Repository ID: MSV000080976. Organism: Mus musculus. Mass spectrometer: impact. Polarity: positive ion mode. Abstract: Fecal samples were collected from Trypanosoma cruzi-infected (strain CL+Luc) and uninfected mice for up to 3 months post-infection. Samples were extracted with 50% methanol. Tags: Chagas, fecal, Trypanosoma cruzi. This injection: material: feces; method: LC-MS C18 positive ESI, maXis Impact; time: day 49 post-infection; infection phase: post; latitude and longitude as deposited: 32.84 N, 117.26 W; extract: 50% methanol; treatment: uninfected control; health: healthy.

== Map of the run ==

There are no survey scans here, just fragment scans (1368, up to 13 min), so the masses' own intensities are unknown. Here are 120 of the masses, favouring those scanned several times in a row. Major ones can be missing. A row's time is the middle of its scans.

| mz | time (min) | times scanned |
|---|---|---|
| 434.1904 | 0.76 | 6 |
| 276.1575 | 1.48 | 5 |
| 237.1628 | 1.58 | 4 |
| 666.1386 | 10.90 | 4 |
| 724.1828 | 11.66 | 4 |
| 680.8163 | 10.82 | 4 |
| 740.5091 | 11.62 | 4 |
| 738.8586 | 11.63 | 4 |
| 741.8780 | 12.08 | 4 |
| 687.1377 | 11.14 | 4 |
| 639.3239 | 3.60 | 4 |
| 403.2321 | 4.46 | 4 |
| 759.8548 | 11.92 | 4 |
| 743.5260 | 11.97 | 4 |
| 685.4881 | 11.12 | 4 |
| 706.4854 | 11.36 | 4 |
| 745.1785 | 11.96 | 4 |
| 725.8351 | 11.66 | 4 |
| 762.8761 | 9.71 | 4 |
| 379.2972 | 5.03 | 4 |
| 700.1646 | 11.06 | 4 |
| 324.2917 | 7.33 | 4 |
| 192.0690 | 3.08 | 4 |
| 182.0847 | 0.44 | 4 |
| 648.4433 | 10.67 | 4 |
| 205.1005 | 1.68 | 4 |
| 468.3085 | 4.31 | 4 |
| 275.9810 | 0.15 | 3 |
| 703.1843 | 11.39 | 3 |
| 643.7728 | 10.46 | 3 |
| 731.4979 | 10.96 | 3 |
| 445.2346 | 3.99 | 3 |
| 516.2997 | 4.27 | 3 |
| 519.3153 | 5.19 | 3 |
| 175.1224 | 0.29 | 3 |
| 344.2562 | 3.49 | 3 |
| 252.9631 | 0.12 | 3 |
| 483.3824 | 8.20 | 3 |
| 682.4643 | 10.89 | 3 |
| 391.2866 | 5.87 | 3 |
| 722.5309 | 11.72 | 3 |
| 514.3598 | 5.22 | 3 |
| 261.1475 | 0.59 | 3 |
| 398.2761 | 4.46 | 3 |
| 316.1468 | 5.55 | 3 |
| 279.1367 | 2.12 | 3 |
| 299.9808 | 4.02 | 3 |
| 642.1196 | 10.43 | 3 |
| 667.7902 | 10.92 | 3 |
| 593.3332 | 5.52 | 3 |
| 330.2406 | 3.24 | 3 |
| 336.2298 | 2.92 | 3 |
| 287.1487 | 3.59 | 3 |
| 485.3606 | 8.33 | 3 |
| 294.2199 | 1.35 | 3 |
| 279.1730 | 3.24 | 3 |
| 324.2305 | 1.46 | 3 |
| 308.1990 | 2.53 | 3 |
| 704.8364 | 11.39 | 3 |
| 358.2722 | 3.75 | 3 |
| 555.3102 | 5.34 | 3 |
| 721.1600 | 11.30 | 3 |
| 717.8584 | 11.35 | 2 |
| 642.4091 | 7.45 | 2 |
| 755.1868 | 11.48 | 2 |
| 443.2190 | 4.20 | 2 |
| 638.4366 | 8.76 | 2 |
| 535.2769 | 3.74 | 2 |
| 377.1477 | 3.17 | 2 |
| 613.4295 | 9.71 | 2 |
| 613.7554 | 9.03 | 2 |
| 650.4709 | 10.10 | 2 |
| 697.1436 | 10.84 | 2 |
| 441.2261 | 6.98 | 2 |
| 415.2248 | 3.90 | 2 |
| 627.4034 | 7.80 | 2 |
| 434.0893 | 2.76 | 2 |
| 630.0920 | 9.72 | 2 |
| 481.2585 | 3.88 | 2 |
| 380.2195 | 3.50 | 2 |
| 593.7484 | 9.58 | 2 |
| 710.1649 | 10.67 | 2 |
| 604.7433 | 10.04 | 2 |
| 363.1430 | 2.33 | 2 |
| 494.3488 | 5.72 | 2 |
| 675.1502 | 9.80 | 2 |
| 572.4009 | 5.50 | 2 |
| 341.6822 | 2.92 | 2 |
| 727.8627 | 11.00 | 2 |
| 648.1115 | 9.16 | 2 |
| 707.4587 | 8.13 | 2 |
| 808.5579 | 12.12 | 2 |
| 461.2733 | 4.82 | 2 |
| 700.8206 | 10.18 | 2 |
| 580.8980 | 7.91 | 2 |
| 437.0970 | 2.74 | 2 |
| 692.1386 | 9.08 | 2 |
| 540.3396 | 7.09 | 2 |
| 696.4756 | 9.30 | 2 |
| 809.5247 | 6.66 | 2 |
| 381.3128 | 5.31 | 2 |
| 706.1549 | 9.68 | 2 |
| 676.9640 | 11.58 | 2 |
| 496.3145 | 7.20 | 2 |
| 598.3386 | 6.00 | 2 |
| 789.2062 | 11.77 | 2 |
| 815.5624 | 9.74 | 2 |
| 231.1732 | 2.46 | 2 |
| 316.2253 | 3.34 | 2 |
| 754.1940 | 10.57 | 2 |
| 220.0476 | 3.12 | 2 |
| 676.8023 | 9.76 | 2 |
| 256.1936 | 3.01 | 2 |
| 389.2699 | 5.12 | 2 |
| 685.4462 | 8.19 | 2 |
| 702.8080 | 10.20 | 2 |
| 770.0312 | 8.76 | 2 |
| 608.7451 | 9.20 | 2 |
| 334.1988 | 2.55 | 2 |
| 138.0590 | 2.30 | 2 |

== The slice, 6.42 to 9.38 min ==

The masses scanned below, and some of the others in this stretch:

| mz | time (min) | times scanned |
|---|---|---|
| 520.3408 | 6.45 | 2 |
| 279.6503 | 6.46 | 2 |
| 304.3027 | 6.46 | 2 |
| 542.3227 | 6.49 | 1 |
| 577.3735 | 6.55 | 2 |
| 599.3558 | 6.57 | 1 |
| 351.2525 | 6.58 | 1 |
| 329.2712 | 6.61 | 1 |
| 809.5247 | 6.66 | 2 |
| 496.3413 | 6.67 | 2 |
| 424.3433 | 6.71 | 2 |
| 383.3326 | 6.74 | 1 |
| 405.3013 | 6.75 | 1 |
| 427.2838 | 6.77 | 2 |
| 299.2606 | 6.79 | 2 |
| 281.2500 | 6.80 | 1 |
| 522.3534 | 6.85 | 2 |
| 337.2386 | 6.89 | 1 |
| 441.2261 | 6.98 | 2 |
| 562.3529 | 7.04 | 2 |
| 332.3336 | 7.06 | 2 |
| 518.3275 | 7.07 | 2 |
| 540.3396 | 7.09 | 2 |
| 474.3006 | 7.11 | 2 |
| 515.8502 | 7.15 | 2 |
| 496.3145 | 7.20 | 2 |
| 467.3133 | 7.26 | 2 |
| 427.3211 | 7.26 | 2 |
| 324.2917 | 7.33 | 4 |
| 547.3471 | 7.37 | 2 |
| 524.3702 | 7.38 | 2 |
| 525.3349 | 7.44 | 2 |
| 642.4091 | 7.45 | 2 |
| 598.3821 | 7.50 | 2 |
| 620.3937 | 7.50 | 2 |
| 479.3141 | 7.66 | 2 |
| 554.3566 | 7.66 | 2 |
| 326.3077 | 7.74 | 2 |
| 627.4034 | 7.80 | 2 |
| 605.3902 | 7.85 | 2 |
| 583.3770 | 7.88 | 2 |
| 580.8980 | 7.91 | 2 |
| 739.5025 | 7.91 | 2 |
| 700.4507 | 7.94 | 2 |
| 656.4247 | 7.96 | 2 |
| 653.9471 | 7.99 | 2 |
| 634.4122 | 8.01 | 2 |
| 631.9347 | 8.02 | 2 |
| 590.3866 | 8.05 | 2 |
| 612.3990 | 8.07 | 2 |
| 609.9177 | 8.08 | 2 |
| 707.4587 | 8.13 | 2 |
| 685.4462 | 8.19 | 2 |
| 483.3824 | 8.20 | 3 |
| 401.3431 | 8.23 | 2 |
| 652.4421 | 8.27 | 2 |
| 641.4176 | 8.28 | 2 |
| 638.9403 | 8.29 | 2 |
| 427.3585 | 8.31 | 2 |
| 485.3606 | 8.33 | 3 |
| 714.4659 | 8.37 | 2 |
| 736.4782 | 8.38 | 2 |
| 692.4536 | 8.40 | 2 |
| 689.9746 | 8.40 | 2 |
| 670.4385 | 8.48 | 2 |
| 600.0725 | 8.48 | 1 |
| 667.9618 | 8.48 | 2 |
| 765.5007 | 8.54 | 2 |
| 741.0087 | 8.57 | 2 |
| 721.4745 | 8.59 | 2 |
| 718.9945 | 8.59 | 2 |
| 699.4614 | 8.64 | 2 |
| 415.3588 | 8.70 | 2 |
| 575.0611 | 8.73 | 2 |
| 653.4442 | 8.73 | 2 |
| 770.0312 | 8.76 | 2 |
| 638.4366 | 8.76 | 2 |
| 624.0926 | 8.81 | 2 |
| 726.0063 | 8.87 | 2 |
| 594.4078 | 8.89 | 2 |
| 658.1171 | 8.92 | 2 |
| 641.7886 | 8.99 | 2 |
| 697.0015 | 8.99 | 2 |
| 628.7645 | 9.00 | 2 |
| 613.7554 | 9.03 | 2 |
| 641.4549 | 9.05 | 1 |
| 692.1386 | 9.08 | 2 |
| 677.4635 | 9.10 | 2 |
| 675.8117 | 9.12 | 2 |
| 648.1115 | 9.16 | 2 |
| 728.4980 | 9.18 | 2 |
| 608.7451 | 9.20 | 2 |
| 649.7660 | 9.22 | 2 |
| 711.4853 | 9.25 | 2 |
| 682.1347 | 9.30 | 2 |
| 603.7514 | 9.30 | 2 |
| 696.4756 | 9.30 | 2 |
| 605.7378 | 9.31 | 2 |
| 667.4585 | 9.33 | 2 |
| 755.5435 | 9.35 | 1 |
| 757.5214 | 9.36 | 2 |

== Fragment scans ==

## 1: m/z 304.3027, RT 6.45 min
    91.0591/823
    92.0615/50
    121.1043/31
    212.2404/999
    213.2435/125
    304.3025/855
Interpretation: Ion formula C21H38N+; adduct and structure open. Estimated probability 0.93. Likely class: Benzene and substituted derivatives. This scan alone may not settle the call.
Peak assignments:
212.2404 C14H30N+ (C7H8 lost)
304.3025 C21H38N+ (precursor)

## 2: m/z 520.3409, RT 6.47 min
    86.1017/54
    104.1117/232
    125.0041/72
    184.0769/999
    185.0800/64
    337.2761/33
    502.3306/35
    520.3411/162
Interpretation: Likely formula C26H50NO7P ([M+H]+, ion C26H51NO7P+). Estimated probability 0.98. Likely class: Glycerophospholipids.

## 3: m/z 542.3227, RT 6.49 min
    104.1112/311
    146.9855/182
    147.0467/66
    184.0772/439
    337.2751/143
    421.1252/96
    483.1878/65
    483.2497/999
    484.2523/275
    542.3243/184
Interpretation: Elutes with scan 2, and the two masses fit one molecule, C26H50NO7P, as [M+H]+ there and [M+Na]+ here. The ion is then C26H50NNaO7P+.
Peak assignments:
146.9855 C4H4O4P+
147.0467 C9H7O2+
184.0772 C12H10NO+
483.2497 C23H41NaO7P+ (C3H9N lost)
542.3243 C26H50NNaO7P+ (precursor)

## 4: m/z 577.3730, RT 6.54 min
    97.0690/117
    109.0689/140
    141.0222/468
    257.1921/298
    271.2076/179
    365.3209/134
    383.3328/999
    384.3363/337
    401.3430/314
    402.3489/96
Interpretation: Likely formula C33H52O8 ([M+H]+, ion C33H53O8+). Estimated probability 0.87. Likely class: Steroids and steroid derivatives.
Peak assignments:
257.1921 C18H25O+
271.2076 C19H27O+
365.3209 C27H41+
383.3328 C27H43O+
401.3430 C27H45O2+

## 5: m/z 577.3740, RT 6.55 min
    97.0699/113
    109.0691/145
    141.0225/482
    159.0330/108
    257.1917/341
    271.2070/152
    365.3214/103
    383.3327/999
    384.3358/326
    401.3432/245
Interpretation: Likely formula C33H52O8 ([M+H]+, ion C33H53O8+). Estimated probability 0.87. Likely class: Steroids and steroid derivatives.
Peak assignments:
257.1917 C18H25O+
271.2070 C19H27O+
365.3214 C27H41+
383.3327 C27H43O+
401.3432 C27H45O2+

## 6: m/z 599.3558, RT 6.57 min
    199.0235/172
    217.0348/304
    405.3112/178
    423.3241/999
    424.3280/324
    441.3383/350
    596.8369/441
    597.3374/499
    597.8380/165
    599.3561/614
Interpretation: Elutes with scan 4, and together they fit one molecule, C33H52O8, as [M+H]+ there and [M+Na]+ here. The ion is then C33H52NaO8+.
Peak assignments:
423.3241 C27H44NaO2+
599.3561 C33H52NaO8+ (precursor)

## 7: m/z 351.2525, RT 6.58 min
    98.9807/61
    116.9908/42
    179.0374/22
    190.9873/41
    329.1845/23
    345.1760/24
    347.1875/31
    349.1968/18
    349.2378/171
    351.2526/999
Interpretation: Ion formula C19H36NaO4+; adduct and structure open. This ion alone may not settle the call.

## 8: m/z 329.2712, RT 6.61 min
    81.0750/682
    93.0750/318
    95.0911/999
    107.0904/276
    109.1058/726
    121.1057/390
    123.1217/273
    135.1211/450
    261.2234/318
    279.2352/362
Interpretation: Ion formula C19H37O4+; adduct and structure open. Much of the strong signal is not assigned to this ion.

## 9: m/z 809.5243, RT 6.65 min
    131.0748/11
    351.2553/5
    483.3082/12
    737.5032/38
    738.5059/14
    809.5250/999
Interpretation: Likely formula C39H78O15 ([M+Na]+, ion C39H78NaO15+). This ion alone may not settle the call. Estimated probability 0.71.
Peak assignments:
737.5032 C36H74NaO13+ (C3H4O2 lost)
809.5250 C39H78NaO15+ (precursor)

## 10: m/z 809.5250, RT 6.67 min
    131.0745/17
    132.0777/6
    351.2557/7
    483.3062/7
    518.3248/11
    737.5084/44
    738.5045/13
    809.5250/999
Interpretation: Likely formula C39H78O15 ([M+Na]+, ion C39H78NaO15+). This ion alone may not settle the call. Estimated probability 0.72.

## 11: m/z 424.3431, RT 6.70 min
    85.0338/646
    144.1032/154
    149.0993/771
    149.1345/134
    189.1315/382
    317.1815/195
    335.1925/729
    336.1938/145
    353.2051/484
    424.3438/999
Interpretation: Best ion formula, uncertain: C25H46NO4+. This scan alone may not settle the call. Much of the strong signal is not assigned to this ion.

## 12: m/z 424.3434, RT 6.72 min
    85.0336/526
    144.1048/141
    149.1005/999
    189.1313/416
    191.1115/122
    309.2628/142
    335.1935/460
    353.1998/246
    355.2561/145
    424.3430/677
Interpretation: Best ion formula, uncertain: C25H46NO4+. This scan alone may not settle the call. Much of the strong signal is not assigned to this ion.

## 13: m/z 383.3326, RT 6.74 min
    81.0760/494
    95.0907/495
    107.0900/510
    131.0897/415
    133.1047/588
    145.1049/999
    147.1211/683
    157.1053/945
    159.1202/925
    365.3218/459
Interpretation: Ion formula C27H43O+; adduct and structure open. Much of the strong signal is not assigned to this ion.

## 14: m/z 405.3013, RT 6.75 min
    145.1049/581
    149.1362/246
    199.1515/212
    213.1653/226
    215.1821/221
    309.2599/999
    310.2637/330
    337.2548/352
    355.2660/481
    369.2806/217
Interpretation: methyl (3alpha)-3-hydroxy-12-oxocholan-24-oate, C25H40O4, [M+H]+, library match (level 2). SMILES COC(=O)CCC(C)C1CCC2C3CCC4CC(O)CCC4(C)C3CC(=O)C12C. Belongs to Steroids and steroid derivatives.
Peak assignments:
199.1515 C15H19+
213.1653 C16H21+
215.1821 C16H23+
309.2599 C23H33+
337.2548 C24H33O+
355.2660 C24H35O2+
369.2806 C25H37O2+ (2 H2O lost)

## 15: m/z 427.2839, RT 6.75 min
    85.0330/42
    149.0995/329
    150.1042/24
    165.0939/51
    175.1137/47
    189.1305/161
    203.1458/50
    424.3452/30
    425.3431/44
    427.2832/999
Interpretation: Elutes with scan 14, and the two masses fit one molecule, C25H40O4, as [M+H]+ there and [M+Na]+ here. That would make the ion C25H40NaO4+.

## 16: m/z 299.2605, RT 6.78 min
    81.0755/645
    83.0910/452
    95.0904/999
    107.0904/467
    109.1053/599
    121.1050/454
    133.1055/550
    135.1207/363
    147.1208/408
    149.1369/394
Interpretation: Ion formula C18H35O3+; adduct and structure open. This scan alone may not settle the call. Much of the strong signal is not assigned to this ion.

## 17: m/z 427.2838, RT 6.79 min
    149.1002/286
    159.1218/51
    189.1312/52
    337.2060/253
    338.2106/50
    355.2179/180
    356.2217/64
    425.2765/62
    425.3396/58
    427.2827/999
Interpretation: Appears at about the same time as scan 14, and together they fit one molecule, C25H40O4, as [M+H]+ there and [M+Na]+ here. That would make the ion C25H40NaO4+.

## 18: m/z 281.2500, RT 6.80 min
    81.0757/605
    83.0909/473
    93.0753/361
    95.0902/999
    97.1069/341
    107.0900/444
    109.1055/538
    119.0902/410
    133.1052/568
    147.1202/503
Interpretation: Ion formula C18H33O2+; adduct and structure open. Much of the strong signal is not assigned to this ion.

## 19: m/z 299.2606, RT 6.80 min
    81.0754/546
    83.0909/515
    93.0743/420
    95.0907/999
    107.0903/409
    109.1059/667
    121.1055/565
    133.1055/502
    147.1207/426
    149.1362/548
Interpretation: Ion formula C18H35O3+; adduct and structure open. This scan alone may not settle the call. Much of the strong signal is not assigned to this ion.

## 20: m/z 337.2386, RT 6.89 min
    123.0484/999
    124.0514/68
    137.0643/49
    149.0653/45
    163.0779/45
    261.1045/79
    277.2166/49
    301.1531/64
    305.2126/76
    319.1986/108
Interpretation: Best ion formula, uncertain: C20H33O4+. Much of the strong signal is not assigned to this ion.

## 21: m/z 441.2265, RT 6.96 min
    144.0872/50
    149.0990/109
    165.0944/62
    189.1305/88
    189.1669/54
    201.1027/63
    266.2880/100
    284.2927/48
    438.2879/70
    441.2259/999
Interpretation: [M+Na]+ of C24H34O6; a weak lead is COCC(Cc1ccc(OC)c(OC)c1)C(COC)Cc1ccc(OC)c(OC)c1 or something close to it.

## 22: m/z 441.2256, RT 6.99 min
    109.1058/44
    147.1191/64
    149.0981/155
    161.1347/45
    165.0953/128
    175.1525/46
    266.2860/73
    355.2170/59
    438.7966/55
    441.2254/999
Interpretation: [M+Na]+ of C24H34O6; best candidate, uncertain: COCC(Cc1ccc(OC)c(OC)c1)C(COC)Cc1ccc(OC)c(OC)c1.

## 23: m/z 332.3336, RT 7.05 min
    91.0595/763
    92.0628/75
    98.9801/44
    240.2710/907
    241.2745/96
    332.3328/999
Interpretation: [M]+ of C23H42N; probably Benzyl-dimethyl-tetradecylammonium, CCCCCCCCCCCCCC[N+](C)(C)Cc1ccccc1 or a near isomer. Estimated probability 0.90. Likely class: Benzene and substituted derivatives. This scan alone may not settle the call.
Peak assignments:
240.2710 C16H34N+ (C7H8 lost)
332.3328 C23H42N+ (precursor)

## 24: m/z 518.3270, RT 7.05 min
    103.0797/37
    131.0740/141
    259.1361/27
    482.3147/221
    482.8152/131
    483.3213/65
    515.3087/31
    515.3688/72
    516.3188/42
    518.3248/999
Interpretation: Best ion formula, uncertain: C26H49NO7P+. This scan alone may not settle the call.

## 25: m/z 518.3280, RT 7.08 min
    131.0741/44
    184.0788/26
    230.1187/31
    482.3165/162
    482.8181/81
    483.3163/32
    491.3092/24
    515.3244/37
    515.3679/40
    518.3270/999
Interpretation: Best ion formula, uncertain: C26H49NO7P+. This scan alone may not settle the call.

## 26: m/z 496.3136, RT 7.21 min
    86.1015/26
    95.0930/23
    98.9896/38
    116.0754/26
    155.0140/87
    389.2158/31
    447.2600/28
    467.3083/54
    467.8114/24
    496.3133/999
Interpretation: Best ion formula, uncertain: C24H48O8P+. The selected precursor is its M+1 isotope peak.

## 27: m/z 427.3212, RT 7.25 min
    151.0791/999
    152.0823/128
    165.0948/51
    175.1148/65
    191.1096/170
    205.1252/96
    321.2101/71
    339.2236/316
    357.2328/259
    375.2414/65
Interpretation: Likely formula C28H42O3 ([M+H]+, ion C28H43O3+). Much of the strong signal is not assigned to this ion.

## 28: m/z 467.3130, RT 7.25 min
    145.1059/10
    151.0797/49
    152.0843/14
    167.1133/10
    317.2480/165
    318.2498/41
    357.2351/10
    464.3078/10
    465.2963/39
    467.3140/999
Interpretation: Best ion formula, uncertain: C28H44NaO4+. This scan alone may not settle the call. Estimated probability 0.81.

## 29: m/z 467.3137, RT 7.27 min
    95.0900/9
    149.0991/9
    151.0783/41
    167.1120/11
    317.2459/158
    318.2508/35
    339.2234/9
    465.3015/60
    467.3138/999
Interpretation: Best ion formula, uncertain: C28H44NaO4+. This scan alone may not settle the call. Estimated probability 0.81.
Peak assignments:
149.0991 C10H13O+
151.0783 C9H11O2+
317.2459 C19H34NaO2+
467.3138 C28H44NaO4+ (precursor)

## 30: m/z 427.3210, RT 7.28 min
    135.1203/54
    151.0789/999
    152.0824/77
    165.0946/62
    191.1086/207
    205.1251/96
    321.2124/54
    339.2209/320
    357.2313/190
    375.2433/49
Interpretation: Likely formula C28H42O3 ([M+H]+, ion C28H43O3+). Much of the strong signal is not assigned to this ion.

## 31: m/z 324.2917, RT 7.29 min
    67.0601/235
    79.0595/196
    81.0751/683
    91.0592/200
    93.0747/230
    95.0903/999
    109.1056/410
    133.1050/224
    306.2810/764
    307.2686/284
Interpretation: Ion formula C20H38NO2+; adduct and structure open. This scan alone may not settle the call. Much of the strong signal is not assigned to this ion.

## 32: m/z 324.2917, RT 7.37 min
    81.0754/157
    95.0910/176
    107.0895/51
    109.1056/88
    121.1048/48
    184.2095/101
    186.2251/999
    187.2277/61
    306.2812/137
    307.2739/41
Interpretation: Likely the lipid NAE 18:2 (C20H37NO2, [M+H]+). Estimated probability 0.86.
Peak assignments:
184.2095 C12H26N+
186.2251 C12H28N+
306.2812 C20H36NO+ (H2O lost)

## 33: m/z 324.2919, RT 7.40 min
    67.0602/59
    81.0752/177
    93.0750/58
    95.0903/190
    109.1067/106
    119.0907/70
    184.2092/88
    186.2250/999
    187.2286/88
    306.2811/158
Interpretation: Likely the lipid NAE 18:2 (C20H37NO2, [M+H]+). Estimated probability 0.86.
Peak assignments:
184.2092 C12H26N+
186.2250 C12H28N+
306.2811 C20H36NO+ (H2O lost)

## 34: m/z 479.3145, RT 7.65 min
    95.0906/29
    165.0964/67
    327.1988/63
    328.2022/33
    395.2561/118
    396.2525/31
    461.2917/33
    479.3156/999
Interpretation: Likely formula C29H44O4 ([M+Na]+, ion C29H44NaO4+). Estimated probability 0.74.
Peak assignments:
395.2561 C24H36NaO3+ (C5H8O lost)
479.3156 C29H44NaO4+ (precursor)
Chance of each structure for C29H44O4 [M+Na]+:
CC(C)=CC(O)C(O)C(C)=CCCC(C)=CCCC1(C)CCc2c(C)c(O)c(C)c(C)c2O1 (in silico), p=0.08
CC(=CCCC(C)=CCCC1(C)CCc2c(C)c(O)c(C)c(C)c2O1)CCC=C(CO)CO, p=0.04
other, p=0.88

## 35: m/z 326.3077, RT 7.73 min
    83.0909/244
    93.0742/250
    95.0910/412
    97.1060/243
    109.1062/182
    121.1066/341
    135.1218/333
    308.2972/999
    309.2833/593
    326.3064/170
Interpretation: Best ion formula, uncertain: C20H40NO2+. Much of the strong signal is not assigned to this ion.

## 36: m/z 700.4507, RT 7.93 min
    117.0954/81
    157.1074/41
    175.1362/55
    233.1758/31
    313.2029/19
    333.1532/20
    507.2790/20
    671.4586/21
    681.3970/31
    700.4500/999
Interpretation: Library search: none. No formula scored well.

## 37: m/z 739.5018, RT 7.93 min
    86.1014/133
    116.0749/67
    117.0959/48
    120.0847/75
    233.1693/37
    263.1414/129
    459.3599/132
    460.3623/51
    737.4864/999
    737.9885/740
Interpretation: Best ion formula, uncertain: C42H67N4O7+. This scan alone may not settle the call.

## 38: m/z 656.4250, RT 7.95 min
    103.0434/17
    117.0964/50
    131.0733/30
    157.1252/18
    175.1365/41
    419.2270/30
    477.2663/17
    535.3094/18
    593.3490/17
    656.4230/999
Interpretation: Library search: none. No formula scored well.

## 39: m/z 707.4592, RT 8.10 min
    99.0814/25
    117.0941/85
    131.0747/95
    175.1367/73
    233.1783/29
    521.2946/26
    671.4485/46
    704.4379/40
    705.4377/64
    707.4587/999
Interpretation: Best ion formula, uncertain: C34H68NaO13+. This scan alone may not settle the call.

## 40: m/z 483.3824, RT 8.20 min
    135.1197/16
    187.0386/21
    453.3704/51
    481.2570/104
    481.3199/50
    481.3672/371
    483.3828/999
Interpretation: Best ion formula, uncertain: C30H52NaO3+. This scan alone may not settle the call.

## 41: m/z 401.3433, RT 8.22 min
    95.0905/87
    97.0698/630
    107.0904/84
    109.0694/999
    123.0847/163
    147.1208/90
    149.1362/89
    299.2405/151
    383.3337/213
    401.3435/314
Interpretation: Likely formula C27H44O2 ([M+H]+, ion C27H45O2+). Much of the strong signal is not assigned to this ion.

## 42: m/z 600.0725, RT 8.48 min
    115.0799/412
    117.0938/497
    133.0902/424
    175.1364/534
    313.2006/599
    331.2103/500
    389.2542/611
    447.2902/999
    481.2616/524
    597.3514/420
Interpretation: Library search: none. No formula scored well.

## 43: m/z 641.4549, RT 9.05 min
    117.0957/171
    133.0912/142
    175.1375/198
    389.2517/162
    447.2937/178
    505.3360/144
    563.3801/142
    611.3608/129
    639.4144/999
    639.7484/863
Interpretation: Best ion formula, uncertain: C32H65O12+. The call may need more than this one scan. Much of the strong signal is not assigned to this ion.

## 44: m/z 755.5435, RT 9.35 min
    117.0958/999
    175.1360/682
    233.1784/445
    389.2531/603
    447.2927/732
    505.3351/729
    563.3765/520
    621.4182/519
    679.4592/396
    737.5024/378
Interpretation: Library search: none. No formula scored well.

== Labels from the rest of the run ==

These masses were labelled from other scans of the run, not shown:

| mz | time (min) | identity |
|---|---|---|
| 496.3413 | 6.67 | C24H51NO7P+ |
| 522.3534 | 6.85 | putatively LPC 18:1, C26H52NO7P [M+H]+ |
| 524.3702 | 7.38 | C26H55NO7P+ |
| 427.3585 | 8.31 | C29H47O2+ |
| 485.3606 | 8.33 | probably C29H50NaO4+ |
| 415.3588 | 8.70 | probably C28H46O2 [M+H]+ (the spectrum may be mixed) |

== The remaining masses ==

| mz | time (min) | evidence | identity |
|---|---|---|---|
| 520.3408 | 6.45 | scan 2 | probably C26H50NO7P [M+H]+ |
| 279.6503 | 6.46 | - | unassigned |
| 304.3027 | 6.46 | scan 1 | probably C21H38N+ |
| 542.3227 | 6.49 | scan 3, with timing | probably [M+Na]+ of the molecule that gives 520.3408 (C26H50NO7P) |
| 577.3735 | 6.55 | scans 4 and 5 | probably C33H52O8 [M+H]+ |
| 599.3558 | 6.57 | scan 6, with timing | probably [M+Na]+ of the molecule that gives 577.3735 (C33H52O8) |
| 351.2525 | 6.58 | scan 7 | probably C19H36NaO4+ |
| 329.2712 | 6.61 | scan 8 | probably C19H37O4+ (the spectrum may be mixed) |
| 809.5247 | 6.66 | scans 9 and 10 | probably C39H78O15 [M+Na]+ |
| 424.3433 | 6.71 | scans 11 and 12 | tentatively C25H46NO4+ (the spectrum may be mixed) |
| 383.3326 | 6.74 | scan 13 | probably C27H43O+ (the spectrum may be mixed) |
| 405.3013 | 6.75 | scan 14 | putatively methyl (3alpha)-3-hydroxy-12-oxocholan-24-oate, C25H40O4 [M+H]+ |
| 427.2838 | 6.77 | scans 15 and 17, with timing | probably [M+Na]+ of the molecule that gives 405.3013 (C25H40O4) |
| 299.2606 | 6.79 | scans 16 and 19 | probably C18H35O3+ (the spectrum may be mixed) |
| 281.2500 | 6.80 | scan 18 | probably C18H33O2+ (the spectrum may be mixed) |
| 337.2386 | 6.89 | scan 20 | tentatively C20H33O4+ (the spectrum may be mixed) |
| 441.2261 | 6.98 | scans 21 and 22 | tentatively COCC(Cc1ccc(OC)c(OC)c1)C(COC)Cc1ccc(OC)c(OC)c1 or an isomer, C24H34O6 [M+Na]+ |
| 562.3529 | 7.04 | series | probably an ethoxylated polymer, one of a series with steps of C2H4O |
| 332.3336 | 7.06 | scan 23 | likely Benzyl-dimethyl-tetradecylammonium or an isomer, C23H42N [M]+, usually a lab contaminant |
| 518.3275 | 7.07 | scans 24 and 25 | tentatively C26H49NO7P+, in a PEG-type series, so probably a contaminant |
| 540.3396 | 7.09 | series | probably an ethoxylated polymer, one of a series with steps of C2H4O |
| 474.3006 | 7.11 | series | probably an ethoxylated polymer, one of a series with steps of C2H4O |
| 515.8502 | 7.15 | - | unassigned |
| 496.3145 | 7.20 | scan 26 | perhaps an isotope peak of C24H48O8P+, in a PEG-type series, so probably a contaminant |
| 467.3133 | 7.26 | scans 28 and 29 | tentatively C28H44NaO4+ |
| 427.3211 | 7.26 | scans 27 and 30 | probably C28H42O3 [M+H]+ (the spectrum may be mixed) |
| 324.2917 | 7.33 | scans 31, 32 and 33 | likely NAE 18:2, C20H37NO2 [M+H]+ |
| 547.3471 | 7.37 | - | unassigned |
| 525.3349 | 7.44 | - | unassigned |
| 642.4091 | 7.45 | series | probably an ethoxylated polymer, one of a series with steps of C2H4O |
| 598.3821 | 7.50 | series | probably an ethoxylated polymer, one of a series with steps of C2H4O |
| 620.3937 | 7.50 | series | probably an ethoxylated polymer, one of a series with steps of C2H4O |
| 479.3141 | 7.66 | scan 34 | probably C29H44O4 [M+Na]+ |
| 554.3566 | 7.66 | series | probably an ethoxylated polymer, one of a series with steps of C2H4O |
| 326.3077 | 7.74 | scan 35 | tentatively C20H40NO2+ (the spectrum may be mixed) |
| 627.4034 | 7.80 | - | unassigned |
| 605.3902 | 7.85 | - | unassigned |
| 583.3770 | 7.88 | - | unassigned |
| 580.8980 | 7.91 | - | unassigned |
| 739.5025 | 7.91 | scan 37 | tentatively C42H67N4O7+ |
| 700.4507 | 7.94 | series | probably an ethoxylated polymer, one of a series with steps of C2H4O |
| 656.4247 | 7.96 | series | probably an ethoxylated polymer, one of a series with steps of C2H4O |
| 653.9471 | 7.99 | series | probably an ethoxylated polymer, one of a series with steps of C2H4O |
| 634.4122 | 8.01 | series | probably an ethoxylated polymer, one of a series with steps of C2H4O |
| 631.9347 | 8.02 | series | probably an ethoxylated polymer, one of a series with steps of C2H4O |
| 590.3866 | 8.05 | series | probably an ethoxylated polymer, one of a series with steps of C2H4O |
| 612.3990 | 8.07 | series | probably an ethoxylated polymer, one of a series with steps of C2H4O |
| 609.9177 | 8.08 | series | probably an ethoxylated polymer, one of a series with steps of C2H4O |
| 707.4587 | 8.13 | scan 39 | tentatively C34H68NaO13+, in a PEG-type series, so probably a contaminant |
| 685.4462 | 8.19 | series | probably an ethoxylated polymer, one of a series with steps of C2H4O |
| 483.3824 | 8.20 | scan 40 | tentatively C30H52NaO3+ |
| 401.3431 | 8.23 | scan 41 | probably C27H44O2 [M+H]+ (the spectrum may be mixed) |
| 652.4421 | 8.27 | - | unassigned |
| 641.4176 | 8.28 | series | probably an ethoxylated polymer, one of a series with steps of C2H4O |
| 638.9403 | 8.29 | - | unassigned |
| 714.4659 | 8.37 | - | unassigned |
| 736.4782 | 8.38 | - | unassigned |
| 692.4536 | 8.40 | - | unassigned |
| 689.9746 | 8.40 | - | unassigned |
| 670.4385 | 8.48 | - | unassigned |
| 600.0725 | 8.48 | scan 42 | unassigned |
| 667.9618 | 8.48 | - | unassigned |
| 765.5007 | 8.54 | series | probably an ethoxylated polymer, one of a series with steps of C2H4O |
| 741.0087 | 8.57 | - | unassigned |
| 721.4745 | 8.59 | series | probably an ethoxylated polymer, one of a series with steps of C2H4O |
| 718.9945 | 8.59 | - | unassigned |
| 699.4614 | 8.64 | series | probably an ethoxylated polymer, one of a series with steps of C2H4O |
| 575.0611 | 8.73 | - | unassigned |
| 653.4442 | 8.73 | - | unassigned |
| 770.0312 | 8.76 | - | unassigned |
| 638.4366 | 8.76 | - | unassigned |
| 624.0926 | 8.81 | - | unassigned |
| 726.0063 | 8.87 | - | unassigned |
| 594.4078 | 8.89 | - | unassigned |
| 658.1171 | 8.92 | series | probably an ethoxylated polymer, one of a series with steps of C2H4O |
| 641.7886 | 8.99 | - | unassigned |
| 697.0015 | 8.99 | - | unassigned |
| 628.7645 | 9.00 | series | probably an ethoxylated polymer, one of a series with steps of C2H4O |
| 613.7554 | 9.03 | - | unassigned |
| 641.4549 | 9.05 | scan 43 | tentatively C32H65O12+ (the spectrum may be mixed) |
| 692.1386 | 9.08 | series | probably an ethoxylated polymer, one of a series with steps of C2H4O |
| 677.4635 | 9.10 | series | probably an ethoxylated polymer, one of a series with steps of C2H4O |
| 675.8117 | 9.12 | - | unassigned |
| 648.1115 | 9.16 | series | probably an ethoxylated polymer, one of a series with steps of C2H4O |
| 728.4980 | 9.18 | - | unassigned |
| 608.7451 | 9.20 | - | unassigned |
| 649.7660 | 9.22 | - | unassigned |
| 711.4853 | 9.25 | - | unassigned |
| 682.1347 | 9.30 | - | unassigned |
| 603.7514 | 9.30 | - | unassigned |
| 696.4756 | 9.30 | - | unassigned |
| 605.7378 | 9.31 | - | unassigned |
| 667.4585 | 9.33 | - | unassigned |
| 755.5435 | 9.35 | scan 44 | unassigned |
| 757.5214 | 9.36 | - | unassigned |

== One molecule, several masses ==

- At 6.45 min, 2 masses probably come from one molecule, C26H50NO7P: 520.3408 [M+H]+ and 542.3227 [M+Na]+.
- At 6.55 min, 2 masses probably come from one molecule, C33H52O8: 577.3735 [M+H]+ and 599.3558 [M+Na]+.
- At 6.75 min, 2 masses probably come from one molecule, putatively methyl (3alpha)-3-hydroxy-12-oxocholan-24-oate (C25H40O4): 405.3013 [M+H]+ and 427.2838 [M+Na]+.